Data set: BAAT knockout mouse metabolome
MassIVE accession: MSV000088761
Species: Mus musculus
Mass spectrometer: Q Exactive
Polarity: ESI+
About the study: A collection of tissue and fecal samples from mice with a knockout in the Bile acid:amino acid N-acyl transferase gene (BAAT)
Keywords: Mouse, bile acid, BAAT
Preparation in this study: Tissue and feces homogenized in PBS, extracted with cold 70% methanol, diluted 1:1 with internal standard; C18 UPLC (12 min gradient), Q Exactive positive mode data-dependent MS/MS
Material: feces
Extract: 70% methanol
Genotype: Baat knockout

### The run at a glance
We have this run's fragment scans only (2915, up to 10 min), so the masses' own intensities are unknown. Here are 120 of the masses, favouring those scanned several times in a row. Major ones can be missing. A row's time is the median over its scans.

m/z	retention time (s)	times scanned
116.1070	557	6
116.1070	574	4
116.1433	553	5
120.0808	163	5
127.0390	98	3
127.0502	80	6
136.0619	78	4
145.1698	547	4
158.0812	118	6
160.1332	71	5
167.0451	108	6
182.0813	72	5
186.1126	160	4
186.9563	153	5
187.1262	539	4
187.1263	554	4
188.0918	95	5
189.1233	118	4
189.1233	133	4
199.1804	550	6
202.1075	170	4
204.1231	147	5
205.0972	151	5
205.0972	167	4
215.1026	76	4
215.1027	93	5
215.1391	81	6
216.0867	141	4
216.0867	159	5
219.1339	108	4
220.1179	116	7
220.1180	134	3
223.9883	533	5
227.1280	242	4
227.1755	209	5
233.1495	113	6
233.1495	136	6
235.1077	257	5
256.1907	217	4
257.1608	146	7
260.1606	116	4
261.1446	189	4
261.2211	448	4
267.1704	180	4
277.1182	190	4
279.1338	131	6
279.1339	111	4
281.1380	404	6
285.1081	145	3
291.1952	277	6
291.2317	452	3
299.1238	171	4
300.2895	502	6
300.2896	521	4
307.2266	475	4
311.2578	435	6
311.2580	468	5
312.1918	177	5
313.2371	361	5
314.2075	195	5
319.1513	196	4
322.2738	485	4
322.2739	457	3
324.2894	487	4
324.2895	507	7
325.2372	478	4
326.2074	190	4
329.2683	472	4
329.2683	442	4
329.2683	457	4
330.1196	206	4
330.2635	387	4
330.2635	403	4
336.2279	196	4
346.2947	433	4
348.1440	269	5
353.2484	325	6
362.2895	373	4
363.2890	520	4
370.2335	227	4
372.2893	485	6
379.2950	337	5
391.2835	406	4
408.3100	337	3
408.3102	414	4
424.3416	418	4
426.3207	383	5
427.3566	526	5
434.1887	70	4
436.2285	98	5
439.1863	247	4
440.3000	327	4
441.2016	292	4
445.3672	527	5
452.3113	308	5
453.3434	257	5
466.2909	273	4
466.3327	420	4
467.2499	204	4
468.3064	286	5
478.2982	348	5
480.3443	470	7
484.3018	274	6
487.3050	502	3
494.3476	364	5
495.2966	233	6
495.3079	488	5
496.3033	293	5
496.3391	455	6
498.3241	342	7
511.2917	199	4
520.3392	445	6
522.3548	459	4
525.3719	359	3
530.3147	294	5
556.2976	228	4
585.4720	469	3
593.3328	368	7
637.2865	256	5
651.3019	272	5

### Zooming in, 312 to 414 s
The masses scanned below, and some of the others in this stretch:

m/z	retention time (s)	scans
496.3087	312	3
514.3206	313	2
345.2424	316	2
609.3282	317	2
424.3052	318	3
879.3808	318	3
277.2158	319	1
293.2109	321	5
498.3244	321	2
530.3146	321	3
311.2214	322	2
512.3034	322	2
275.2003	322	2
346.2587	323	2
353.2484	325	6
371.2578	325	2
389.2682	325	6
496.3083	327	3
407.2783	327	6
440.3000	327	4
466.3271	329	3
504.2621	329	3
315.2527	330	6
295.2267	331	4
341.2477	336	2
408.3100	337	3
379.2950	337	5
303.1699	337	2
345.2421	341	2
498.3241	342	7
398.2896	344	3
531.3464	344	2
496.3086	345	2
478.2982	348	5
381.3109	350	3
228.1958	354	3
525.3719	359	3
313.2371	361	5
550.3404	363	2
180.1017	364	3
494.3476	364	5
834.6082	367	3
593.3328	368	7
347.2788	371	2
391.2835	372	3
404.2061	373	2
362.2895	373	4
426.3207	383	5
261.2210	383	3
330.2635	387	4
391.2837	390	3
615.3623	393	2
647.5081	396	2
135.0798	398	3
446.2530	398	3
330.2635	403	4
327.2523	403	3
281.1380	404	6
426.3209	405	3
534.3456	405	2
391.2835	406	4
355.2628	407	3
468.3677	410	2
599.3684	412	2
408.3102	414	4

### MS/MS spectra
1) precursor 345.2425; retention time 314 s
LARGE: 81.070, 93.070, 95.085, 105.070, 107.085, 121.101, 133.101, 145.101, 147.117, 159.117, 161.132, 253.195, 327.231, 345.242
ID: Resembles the [M+H-H2O]+ spectrum of a known compound (CC1(C(=O)O)CCCC2(C)C1CCC13CC(CCC21)C1(CO)OC31, m/z 317.2111); the precursor differs by +C2H4. That gives C22H33O3+. The link is tentative.
Peaks: 345.242 C22H33O3+ precursor; 327.231 C22H31O2+ loss of H2O; 253.195 C19H25+ loss of C3H8O3; 161.132 C12H17+ loss of C10H16O3; 159.117 C12H15+ loss of C10H18O3; 147.117 C11H15+ loss of C11H18O3; 145.101 C11H13+; 133.101 C10H13+; 121.101 C9H13+; 107.085 C8H11+; 105.070 C8H9+; 95.085 C7H11+; 93.070 C7H9+; 81.070 C6H9+

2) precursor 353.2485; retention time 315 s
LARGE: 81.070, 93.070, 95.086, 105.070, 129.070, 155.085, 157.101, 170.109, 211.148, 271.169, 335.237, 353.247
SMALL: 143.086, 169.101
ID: Best ion formula, uncertain: C24H33O2+. Possibly formed in the source.
Peaks: 353.247 C24H33O2+ precursor; 335.237 C24H31O+ loss of H2O; 271.169 C18H23O2+ loss of C6H10; 211.148 C16H19+ loss of C8H14O2; 170.109 C13H14+•; 169.101 C13H13+ loss of C11H20O2; 157.101 C12H13+ loss of C12H20O2; 155.085 C12H11+ loss of C12H22O2; 143.086 C11H11+; 129.070 C10H9+; 105.070 C8H9+; 95.086 C7H11+; 93.070 C7H9+; 81.070 C6H9+

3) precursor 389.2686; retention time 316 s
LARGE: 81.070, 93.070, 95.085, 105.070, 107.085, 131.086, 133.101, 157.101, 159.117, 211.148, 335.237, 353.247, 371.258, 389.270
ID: Composition C24H37O4+; not identified further. Likely class: Steroids and steroid derivatives. Possibly formed in the source.
Peaks: 389.270 C24H37O4+ precursor; 371.258 C24H35O3+ loss of H2O; 353.247 C24H33O2+ loss of 2 H2O; 335.237 C24H31O+ loss of 3 H2O; 211.148 C16H19+ loss of C8H18O4; 159.117 C12H15+; 157.101 C12H13+; 133.101 C10H13+; 131.086 C10H11+; 107.085 C8H11+; 105.070 C8H9+; 95.085 C7H11+; 93.070 C7H9+; 81.070 C6H9+

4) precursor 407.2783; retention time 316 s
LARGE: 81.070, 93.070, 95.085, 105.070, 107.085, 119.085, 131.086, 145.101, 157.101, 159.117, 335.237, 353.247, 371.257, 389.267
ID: Ion C24H39O5+, likely [M+H]+ of C24H38O5; structure open. Likely class: Steroids and steroid derivatives.
Structure candidates for C24H38O5 [M+H]+, most likely first: CC(CCC(=O)O)C1CCC2C3C(=O)C(O)C4CC(O)CCC4(C)C3CCC12C: 14%; 3alpha,12beta-Dihydroxy-11-oxo-5beta-cholan-24-oic Acid, CC(CCC(=O)O)C1CCC2C3CCC4CC(O)CCC4(C)C3C(=O)C(O)C12C: 6%; 7-Ketodeoxycholic acid, CC(CCC(=O)O)C1CCC2C3C(=O)CC4CC(O)CCC4(C)C3CC(O)C12C: 4%; CC(CCC(=O)O)C1CCC2C3CCC4CC(O)CCC4(C)C3CC(=O)OC12C: 4%; other: 72%
Peaks: 371.257 C24H35O3+ loss of 2 H2O; 353.247 C24H33O2+ loss of 3 H2O; 335.237 C24H31O+; 159.117 C12H15+; 157.101 C12H13+; 145.101 C11H13+; 131.086 C10H11+; 119.085 C9H11+; 107.085 C8H11+; 105.070 C8H9+; 95.085 C7H11+; 93.070 C7H9+; 81.070 C6H9+

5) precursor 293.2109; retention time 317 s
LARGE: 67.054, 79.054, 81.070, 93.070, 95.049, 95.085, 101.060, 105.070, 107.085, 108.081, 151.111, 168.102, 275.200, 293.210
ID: Composition C18H29O3+; not identified further.
Peaks: 293.210 C18H29O3+ precursor; 275.200 C18H27O2+ loss of H2O; 151.111 C10H15O+ loss of C8H14O2; 107.085 C8H11+ loss of C10H18O3; 105.070 C8H9+ loss of C10H20O3; 101.060 C5H9O2+ loss of C13H20O; 95.085 C7H11+ loss of C11H18O3; 95.049 C6H7O+ loss of C12H22O2; 93.070 C7H9+; 81.070 C6H9+; 79.054 C6H7+; 67.054 C5H7+

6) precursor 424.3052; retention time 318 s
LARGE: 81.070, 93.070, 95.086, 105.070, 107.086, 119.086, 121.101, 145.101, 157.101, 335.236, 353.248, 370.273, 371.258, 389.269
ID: Composition C24H42NO5+; not identified further.
Peaks: 389.269 C24H37O4+ loss of H2O + NH3; 371.258 C24H35O3+ loss of 2 H2O + NH3; 370.273 C24H36NO2+ loss of 3 H2O; 353.248 C24H33O2+; 335.236 C24H31O+; 157.101 C12H13+; 145.101 C11H13+; 121.101 C9H13+; 119.086 C9H11+; 107.086 C8H11+; 105.070 C8H9+; 95.086 C7H11+; 93.070 C7H9+; 81.070 C6H9+

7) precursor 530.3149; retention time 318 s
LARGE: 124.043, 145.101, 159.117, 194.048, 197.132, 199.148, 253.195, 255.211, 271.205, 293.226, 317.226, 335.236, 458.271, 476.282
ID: Ion C27H48NO7S+, likely [M+H]+ of C27H47NO7S; structure open.
Peaks: 476.282 C27H42NO4S+ loss of 3 H2O; 458.271 C27H40NO3S+; 335.236 C24H31O+; 317.226 C24H29+; 271.205 C19H27O+; 255.211 C19H27+; 253.195 C19H25+; 199.148 C15H19+; 197.132 C15H17+; 194.048 C6H12NO4S+; 159.117 C12H15+; 145.101 C11H13+; 124.043 C3H10NO2S+

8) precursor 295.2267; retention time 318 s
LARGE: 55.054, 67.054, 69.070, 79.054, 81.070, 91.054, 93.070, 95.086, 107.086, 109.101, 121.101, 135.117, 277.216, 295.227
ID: Composition C18H31O3+; not identified further.
Peaks: 295.227 C18H31O3+ precursor; 277.216 C18H29O2+ loss of H2O; 135.117 C10H15+ loss of C8H16O3; 121.101 C9H13+ loss of C9H18O3; 109.101 C8H13+ loss of C10H18O3; 107.086 C8H11+ loss of C10H20O3; 95.086 C7H11+; 93.070 C7H9+; 91.054 C7H7+; 81.070 C6H9+; 79.054 C6H7+; 69.070 C5H9+; 67.054 C5H7+; 55.054 C4H7+

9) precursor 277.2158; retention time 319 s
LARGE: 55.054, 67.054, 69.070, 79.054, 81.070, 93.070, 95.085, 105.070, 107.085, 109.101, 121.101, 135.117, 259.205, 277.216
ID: Composition C18H29O2+; not identified further.
Peaks: 277.216 C18H29O2+ precursor; 259.205 C18H27O+ loss of H2O; 135.117 C10H15+ loss of C8H14O2; 121.101 C9H13+ loss of C9H16O2; 109.101 C8H13+ loss of C10H16O2; 107.085 C8H11+ loss of C10H18O2; 105.070 C8H9+ loss of C10H20O2; 95.085 C7H11+ loss of C11H18O2; 93.070 C7H9+ loss of C11H20O2; 81.070 C6H9+ loss of C12H20O2; 79.054 C6H7+ loss of C12H22O2; 69.070 C5H9+; 67.054 C5H7+; 55.054 C4H7+

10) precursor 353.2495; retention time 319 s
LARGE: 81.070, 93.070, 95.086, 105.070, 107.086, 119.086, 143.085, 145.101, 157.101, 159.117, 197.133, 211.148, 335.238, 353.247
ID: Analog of Fluoxymesterone (CC1(O)CCC2C3CCC4=CC(=O)CCC4(C)C3(F)C(O)CC21C); mass difference +16.0313, +CH4. Formula C21H33FO3, [M+H]+. The formula is firmer than the structure.
Peaks: 353.247 C21H34FO3+ precursor; 211.148 C13H20FO+ loss of C8H14O2; 197.133 C12H18FO+ loss of C9H16O2; 157.101 C12H13+; 145.101 C11H13+; 143.085 C11H11+; 105.070 C8H9+; 95.086 C7H11+; 93.070 C7H9+; 81.070 C6H9+

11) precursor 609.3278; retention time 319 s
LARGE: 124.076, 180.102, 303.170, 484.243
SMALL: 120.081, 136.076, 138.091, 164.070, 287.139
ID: Ion C33H45N4O7+, likely [M+H]+ of C33H44N4O7; structure open.
Peaks: 484.243 C26H34N3O6+ loss of C7H11NO; 303.170 C17H23N2O3+; 287.139 C16H19N2O3+; 180.102 C10H14NO2+; 164.070 C9H10NO2+; 138.091 C8H12NO+; 136.076 C8H10NO+; 124.076 C7H10NO+; 120.081 C8H10N+

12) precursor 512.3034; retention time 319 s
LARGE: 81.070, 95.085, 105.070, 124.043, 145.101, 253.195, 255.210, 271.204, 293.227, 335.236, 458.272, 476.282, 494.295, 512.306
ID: Comes out with scan 7, and the two masses fit one molecule, C27H47NO7S, as [M+H]+ there and [M+H-H2O]+ here. The ion is then C27H46NO6S+.
Peaks: 512.306 C27H46NO6S+ precursor; 494.295 C27H44NO5S+ loss of H2O; 476.282 C27H42NO4S+ loss of 2 H2O; 458.272 C27H40NO3S+ loss of 3 H2O; 335.236 C24H31O+; 271.204 C19H27O+; 255.210 C19H27+; 253.195 C19H25+; 145.101 C11H13+; 124.043 C3H10NO2S+; 105.070 C8H9+; 95.085 C7H11+; 81.070 C6H9+

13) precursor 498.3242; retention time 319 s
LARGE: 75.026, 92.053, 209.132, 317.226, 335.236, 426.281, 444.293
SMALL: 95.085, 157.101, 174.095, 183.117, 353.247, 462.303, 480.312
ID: Ion C27H48NO5S+, likely [M+H]+ of C27H47NO5S; structure open. Likely class: Steroids and steroid derivatives.
Structure candidates for C27H47NO5S [M+H]+, most likely first: CSCCNC(=O)CCC(C)C1CCC2C3C(O)C(O)C4CC(O)CCC4(C)C3CC(O)C12C (in silico): 14%; CSCCNC(=O)CCC(C)C1CCC2C3C(O)CC4(O)CC(O)CCC4(C)C3CC(O)C12C (in silico): 3%; other: 83%
Peaks: 462.303 C27H44NO3S+ loss of 2 H2O; 444.293 C27H42NO2S+ loss of 3 H2O; 426.281 C27H40NOS+; 353.247 C24H33O2+; 335.236 C24H31O+; 317.226 C24H29+; 209.132 C16H17+; 183.117 C14H15+; 174.095 C8H16NOS+; 157.101 C12H13+; 95.085 C7H11+; 92.053 C3H10NS+; 75.026 C3H7S+

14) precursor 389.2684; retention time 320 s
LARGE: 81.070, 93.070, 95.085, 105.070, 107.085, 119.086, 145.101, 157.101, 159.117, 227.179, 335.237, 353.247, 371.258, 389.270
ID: Composition C24H37O4+; not identified further. Likely class: Steroids and steroid derivatives. Possibly formed in the source.
Peaks: 389.270 C24H37O4+ precursor; 371.258 C24H35O3+ loss of H2O; 353.247 C24H33O2+ loss of 2 H2O; 335.237 C24H31O+ loss of 3 H2O; 227.179 C17H23+ loss of C7H14O4; 159.117 C12H15+; 157.101 C12H13+; 145.101 C11H13+; 119.086 C9H11+; 107.085 C8H11+; 105.070 C8H9+; 95.085 C7H11+; 93.070 C7H9+; 81.070 C6H9+

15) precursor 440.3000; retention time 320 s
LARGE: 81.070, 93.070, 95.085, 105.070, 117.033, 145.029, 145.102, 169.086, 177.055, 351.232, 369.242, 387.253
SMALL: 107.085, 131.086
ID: Ion C24H42NO6+, likely [M+NH4]+ of C24H38O6; structure open. Likely class: Steroids and steroid derivatives.
Peaks: 387.253 C24H35O4+ loss of 2 H2O + NH3; 369.242 C24H33O3+; 351.232 C24H31O2+; 177.055 C10H9O3+; 169.086 C9H13O3+; 145.102 C11H13+; 145.029 C9H5O2+; 131.086 C10H11+; 117.033 C8H5O+; 107.085 C8H11+; 105.070 C8H9+; 95.085 C7H11+; 93.070 C7H9+; 81.070 C6H9+

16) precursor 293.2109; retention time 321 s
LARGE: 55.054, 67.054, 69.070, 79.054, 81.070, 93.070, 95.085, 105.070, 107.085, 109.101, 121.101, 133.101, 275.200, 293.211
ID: Composition C18H29O3+; not identified further. Likely class: Fatty Acyls.
Peaks: 293.211 C18H29O3+ precursor; 275.200 C18H27O2+ loss of H2O; 133.101 C10H13+ loss of C8H16O3; 121.101 C9H13+ loss of C9H16O3; 109.101 C8H13+ loss of C10H16O3; 107.085 C8H11+ loss of C10H18O3; 105.070 C8H9+ loss of C10H20O3; 95.085 C7H11+ loss of C11H18O3; 93.070 C7H9+; 81.070 C6H9+; 79.054 C6H7+; 69.070 C5H9+; 67.054 C5H7+; 55.054 C4H7+

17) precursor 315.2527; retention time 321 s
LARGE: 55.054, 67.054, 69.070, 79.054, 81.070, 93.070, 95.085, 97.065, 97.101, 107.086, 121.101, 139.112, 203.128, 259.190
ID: Level 2: Dibutyl sebacate | C18H34O4 | [M+H]+ | CCCCOC(=O)CCCCCCCCC(=O)OCCCC. (Fatty Acyls).
Peaks: 259.190 C14H27O4+ from *OC(=O)CCCCCCCCC(=O)OCCCC; 203.128 C10H19O4+ loss of C8H16; 139.112 C9H15O+ loss of C9H20O3; 121.101 C9H13+; 107.086 C8H11+; 97.101 C7H13+; 97.065 C6H9O+; 95.085 C7H11+; 93.070 C7H9+; 81.070 C6H9+; 79.054 C6H7+; 69.070 C5H9+; 67.054 C5H7+; 55.054 C4H7+

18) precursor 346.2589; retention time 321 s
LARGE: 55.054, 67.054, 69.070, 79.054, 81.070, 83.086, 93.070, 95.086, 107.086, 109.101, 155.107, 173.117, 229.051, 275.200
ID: Ion C18H36NO5+, likely [M+NH4]+ of C18H32O5; structure open. Likely class: Fatty Acyls.
Peaks: 275.200 C18H27O2+; 173.117 C9H17O3+ loss of C9H19NO2; 155.107 C9H15O2+ loss of C9H21NO3; 109.101 C8H13+; 107.086 C8H11+; 95.086 C7H11+; 93.070 C7H9+; 83.086 C6H11+; 81.070 C6H9+; 79.054 C6H7+; 69.070 C5H9+; 67.054 C5H7+; 55.054 C4H7+

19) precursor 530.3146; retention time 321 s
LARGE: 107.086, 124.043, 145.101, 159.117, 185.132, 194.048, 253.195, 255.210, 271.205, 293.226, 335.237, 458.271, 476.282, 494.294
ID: Ion C27H48NO7S+, likely [M+H]+ of C27H47NO7S; structure open.
Peaks: 494.294 C27H44NO5S+ loss of 2 H2O; 476.282 C27H42NO4S+ loss of 3 H2O; 458.271 C27H40NO3S+; 335.237 C24H31O+; 271.205 C19H27O+; 255.210 C19H27+; 253.195 C19H25+; 194.048 C6H12NO4S+; 185.132 C14H17+; 159.117 C12H15+; 145.101 C11H13+; 124.043 C3H10NO2S+; 107.086 C8H11+

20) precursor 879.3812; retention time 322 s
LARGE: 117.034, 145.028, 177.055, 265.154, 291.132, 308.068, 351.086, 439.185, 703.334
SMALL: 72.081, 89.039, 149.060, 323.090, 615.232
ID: Ion C48H55N4O12+, likely [M+H]+ of C48H54N4O12; structure open.
Structure candidates for C48H54N4O12 [M+H]+, most likely first: COc1cc(C=CC(=O)NCCCCNC(=O)C=Cc2cc(OC)c3c(c2)C(C(=O)NCCCCNC(=O)C=Cc2ccc(O)c(OC)c2)C(c2ccc(O)c(OC)c2)O3)ccc1O (in silico): 14%; other: 86%
Peaks: 703.334 C38H47N4O9+ loss of C10H8O3; 615.232 C34H35N2O9+; 439.185 C24H27N2O6+; 308.068 C18H12O5+•; 265.154 C14H21N2O3+; 177.055 C10H9O3+; 149.060 C9H9O2+; 145.028 C9H5O2+; 117.034 C8H5O+; 89.039 C7H5+; 72.081 C4H10N+

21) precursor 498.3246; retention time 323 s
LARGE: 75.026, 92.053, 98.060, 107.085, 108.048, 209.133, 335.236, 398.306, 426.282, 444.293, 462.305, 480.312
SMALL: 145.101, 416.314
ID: Ion C27H48NO5S+, likely [M+H]+ of C27H47NO5S; structure open.
Structure candidates for C27H47NO5S [M+H]+, most likely first: CSCCNC(=O)CCC(C)C1CCC2C3C(O)C(O)C4CC(O)CCC4(C)C3CC(O)C12C (in silico): 12%; CSCCNC(=O)CCC(C)C1CCC2C3C(O)CC4(O)CC(O)CCC4(C)C3CC(O)C12C (in silico): 4%; other: 84%
Peaks: 444.293 C27H42NO2S+ loss of 3 H2O; 426.282 C27H40NOS+; 416.314 C26H42NO3+; 398.306 C26H40NO2+; 335.236 C24H31O+; 209.133 C16H17+; 145.101 C11H13+; 108.048 C3H10NOS+; 107.085 C8H11+; 98.060 C5H8NO+; 92.053 C3H10NS+; 75.026 C3H7S+

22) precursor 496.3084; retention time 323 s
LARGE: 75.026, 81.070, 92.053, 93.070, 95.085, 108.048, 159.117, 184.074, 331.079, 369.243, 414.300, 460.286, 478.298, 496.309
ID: Best ion formula, uncertain: C27H46NO5S+. Likely class: Steroids and steroid derivatives.
Structure candidates for C27H45NO5S [M+H]+, most likely first: CC(CCC(=O)NCCS(C)=O)C1CCC2C3C(=O)CC4CC(O)CCC4(C)C3CC(O)C12C: 32%; other: 68%
Peaks: 496.309 C27H46NO5S+ precursor; 478.298 C27H44NO4S+ loss of H2O; 460.286 C27H42NO3S+ loss of 2 H2O; 414.300 C26H40NO3+; 369.243 C24H33O3+; 159.117 C12H15+; 108.048 C3H10NOS+; 95.085 C7H11+; 93.070 C7H9+; 92.053 C3H10NS+; 81.070 C6H9+; 75.026 C3H7S+

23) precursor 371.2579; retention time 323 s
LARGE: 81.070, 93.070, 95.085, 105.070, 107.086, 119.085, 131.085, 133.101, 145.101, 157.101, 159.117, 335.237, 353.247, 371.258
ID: Composition C24H35O3+; not identified further. Likely class: Steroids and steroid derivatives. Possibly formed in the source.
Peaks: 371.258 C24H35O3+ precursor; 353.247 C24H33O2+ loss of H2O; 335.237 C24H31O+ loss of 2 H2O; 159.117 C12H15+; 157.101 C12H13+; 145.101 C11H13+; 133.101 C10H13+; 131.085 C10H11+; 119.085 C9H11+; 107.086 C8H11+; 105.070 C8H9+; 95.085 C7H11+; 93.070 C7H9+; 81.070 C6H9+

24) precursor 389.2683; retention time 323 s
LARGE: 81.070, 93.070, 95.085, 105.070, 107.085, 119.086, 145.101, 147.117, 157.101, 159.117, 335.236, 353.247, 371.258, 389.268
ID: Composition C24H37O4+; not identified further. Likely class: Steroids and steroid derivatives. Possibly formed in the source.
Peaks: 389.268 C24H37O4+ precursor; 371.258 C24H35O3+ loss of H2O; 353.247 C24H33O2+ loss of 2 H2O; 335.236 C24H31O+ loss of 3 H2O; 159.117 C12H15+; 157.101 C12H13+; 147.117 C11H15+; 145.101 C11H13+; 119.086 C9H11+; 107.085 C8H11+; 105.070 C8H9+; 95.085 C7H11+; 93.070 C7H9+; 81.070 C6H9+

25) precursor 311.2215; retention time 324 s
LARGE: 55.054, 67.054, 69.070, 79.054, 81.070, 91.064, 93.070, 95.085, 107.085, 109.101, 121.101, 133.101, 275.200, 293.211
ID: Elutes with scan 18, and together they fit one molecule, C18H32O5, as [M+NH4]+ there and [M+H-H2O]+ here. The ion is then C18H31O4+.
Peaks: 293.211 C18H29O3+ loss of H2O; 275.200 C18H27O2+ loss of 2 H2O; 133.101 C10H13+ loss of C8H18O4; 121.101 C9H13+ loss of C9H18O4; 109.101 C8H13+; 107.085 C8H11+; 95.085 C7H11+; 93.070 C7H9+; 81.070 C6H9+; 79.054 C6H7+; 69.070 C5H9+; 67.054 C5H7+; 55.054 C4H7+

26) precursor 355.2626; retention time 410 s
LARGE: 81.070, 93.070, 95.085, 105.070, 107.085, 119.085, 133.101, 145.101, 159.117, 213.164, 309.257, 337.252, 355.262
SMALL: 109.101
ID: Composition C24H35O2+; not identified further. Likely class: Steroids and steroid derivatives. Possibly formed in the source.
Peaks: 355.262 C24H35O2+ precursor; 337.252 C24H33O+ loss of H2O; 309.257 C23H33+ loss of CH2O2; 213.164 C16H21+ loss of C8H14O2; 159.117 C12H15+ loss of C12H20O2; 145.101 C11H13+; 133.101 C10H13+; 119.085 C9H11+; 109.101 C8H13+; 107.085 C8H11+; 105.070 C8H9+; 95.085 C7H11+; 93.070 C7H9+; 81.070 C6H9+

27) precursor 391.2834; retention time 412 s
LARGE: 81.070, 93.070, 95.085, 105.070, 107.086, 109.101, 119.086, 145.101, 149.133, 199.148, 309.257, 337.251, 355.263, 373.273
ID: Neutral formula C24H38O4 ([M+H]+); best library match 12-Ketolithocholic acid, SMILES CC(CCC(=O)O)C1CCC2C3CCC4CC(O)CCC4(C)C3CC(=O)C12C.
Peaks: 373.273 C24H37O3+ loss of H2O; 355.263 C24H35O2+ loss of 2 H2O; 309.257 C23H33+; 199.148 C15H19+ loss of C9H20O4; 149.133 C11H17+; 145.101 C11H13+; 119.086 C9H11+; 109.101 C8H13+; 107.086 C8H11+; 105.070 C8H9+; 95.085 C7H11+; 93.070 C7H9+; 81.070 C6H9+

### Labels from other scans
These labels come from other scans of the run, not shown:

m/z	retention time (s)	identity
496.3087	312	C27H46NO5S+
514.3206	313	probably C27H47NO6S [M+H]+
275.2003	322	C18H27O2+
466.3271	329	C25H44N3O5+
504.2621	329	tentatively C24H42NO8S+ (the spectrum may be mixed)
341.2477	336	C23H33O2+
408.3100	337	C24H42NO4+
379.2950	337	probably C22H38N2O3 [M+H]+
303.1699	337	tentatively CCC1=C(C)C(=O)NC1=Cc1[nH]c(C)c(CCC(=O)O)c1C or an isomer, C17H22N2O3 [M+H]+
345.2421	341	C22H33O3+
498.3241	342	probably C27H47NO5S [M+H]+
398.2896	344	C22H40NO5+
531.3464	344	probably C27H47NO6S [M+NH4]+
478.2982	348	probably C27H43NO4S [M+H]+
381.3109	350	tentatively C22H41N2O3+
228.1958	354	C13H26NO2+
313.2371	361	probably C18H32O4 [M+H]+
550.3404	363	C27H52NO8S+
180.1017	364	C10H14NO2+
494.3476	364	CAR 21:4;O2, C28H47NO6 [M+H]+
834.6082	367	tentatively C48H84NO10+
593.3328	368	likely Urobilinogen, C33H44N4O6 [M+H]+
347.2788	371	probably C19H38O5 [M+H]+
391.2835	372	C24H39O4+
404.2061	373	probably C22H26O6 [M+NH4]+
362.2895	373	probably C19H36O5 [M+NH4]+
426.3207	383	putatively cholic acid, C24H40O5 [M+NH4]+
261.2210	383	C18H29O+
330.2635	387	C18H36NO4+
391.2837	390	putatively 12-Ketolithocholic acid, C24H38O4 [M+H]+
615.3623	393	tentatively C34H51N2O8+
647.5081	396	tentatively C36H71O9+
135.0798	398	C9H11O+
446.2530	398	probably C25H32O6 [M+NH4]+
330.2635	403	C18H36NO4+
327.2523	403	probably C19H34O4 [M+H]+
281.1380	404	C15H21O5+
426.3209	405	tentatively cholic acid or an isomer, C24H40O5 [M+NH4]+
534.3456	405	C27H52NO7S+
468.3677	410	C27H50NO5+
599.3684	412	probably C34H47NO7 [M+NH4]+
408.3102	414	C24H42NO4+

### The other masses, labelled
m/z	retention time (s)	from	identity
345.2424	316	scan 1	C22H33O3+
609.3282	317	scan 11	probably C33H44N4O7 [M+H]+
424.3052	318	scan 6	C24H42NO5+
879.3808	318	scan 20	probably C48H54N4O12 [M+H]+
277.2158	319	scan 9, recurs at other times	C18H29O2+ (perhaps background, or a peak's tail)
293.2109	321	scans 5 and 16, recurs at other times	C18H29O3+ (perhaps background, or a peak's tail)
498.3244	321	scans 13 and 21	probably C27H47NO5S [M+H]+
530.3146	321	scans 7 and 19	probably C27H47NO7S [M+H]+
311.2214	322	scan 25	C18H31O4+
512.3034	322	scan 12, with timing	probably [M+H-H2O]+ of the molecule that gives 530.3146 (C27H47NO7S)
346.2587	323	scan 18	probably C18H32O5 [M+NH4]+
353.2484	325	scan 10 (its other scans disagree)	probably C21H33FO3 [M+H]+
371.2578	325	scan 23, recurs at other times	C24H35O3+ (perhaps background, or a peak's tail)
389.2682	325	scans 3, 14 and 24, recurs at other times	C24H37O4+ (perhaps background, or a peak's tail)
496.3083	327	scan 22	tentatively C27H46NO5S+
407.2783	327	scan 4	probably C24H38O5 [M+H]+
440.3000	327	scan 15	probably C24H38O6 [M+NH4]+
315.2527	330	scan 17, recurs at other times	putatively Dibutyl sebacate, C18H34O4 [M+H]+, usually a lab contaminant (perhaps background, or a peak's tail)
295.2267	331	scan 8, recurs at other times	C18H31O3+ (perhaps background, or a peak's tail)
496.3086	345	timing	probably [M+H-H2O]+ of the molecule that gives 531.3464 (C27H47NO6S)
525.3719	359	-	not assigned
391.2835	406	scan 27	putatively 12-Ketolithocholic acid, C24H38O4 [M+H]+
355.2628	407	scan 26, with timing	probably [M+H-2H2O]+ of the molecule that gives 391.2835 (putatively 12-Ketolithocholic acid)

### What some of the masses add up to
- At 321 s, 2 masses probably come from one molecule, C27H47NO7S: 530.3146 [M+H]+ and 512.3034 [M+H-H2O]+.
- At 344 s, 2 masses probably come from one molecule, C27H47NO6S: 531.3464 [M+NH4]+ and 496.3086 [M+H-H2O]+.
- At 406 s, 2 masses probably come from one molecule, putatively 12-Ketolithocholic acid (C24H38O4): 391.2835 [M+H]+ and 355.2628 [M+H-2H2O]+.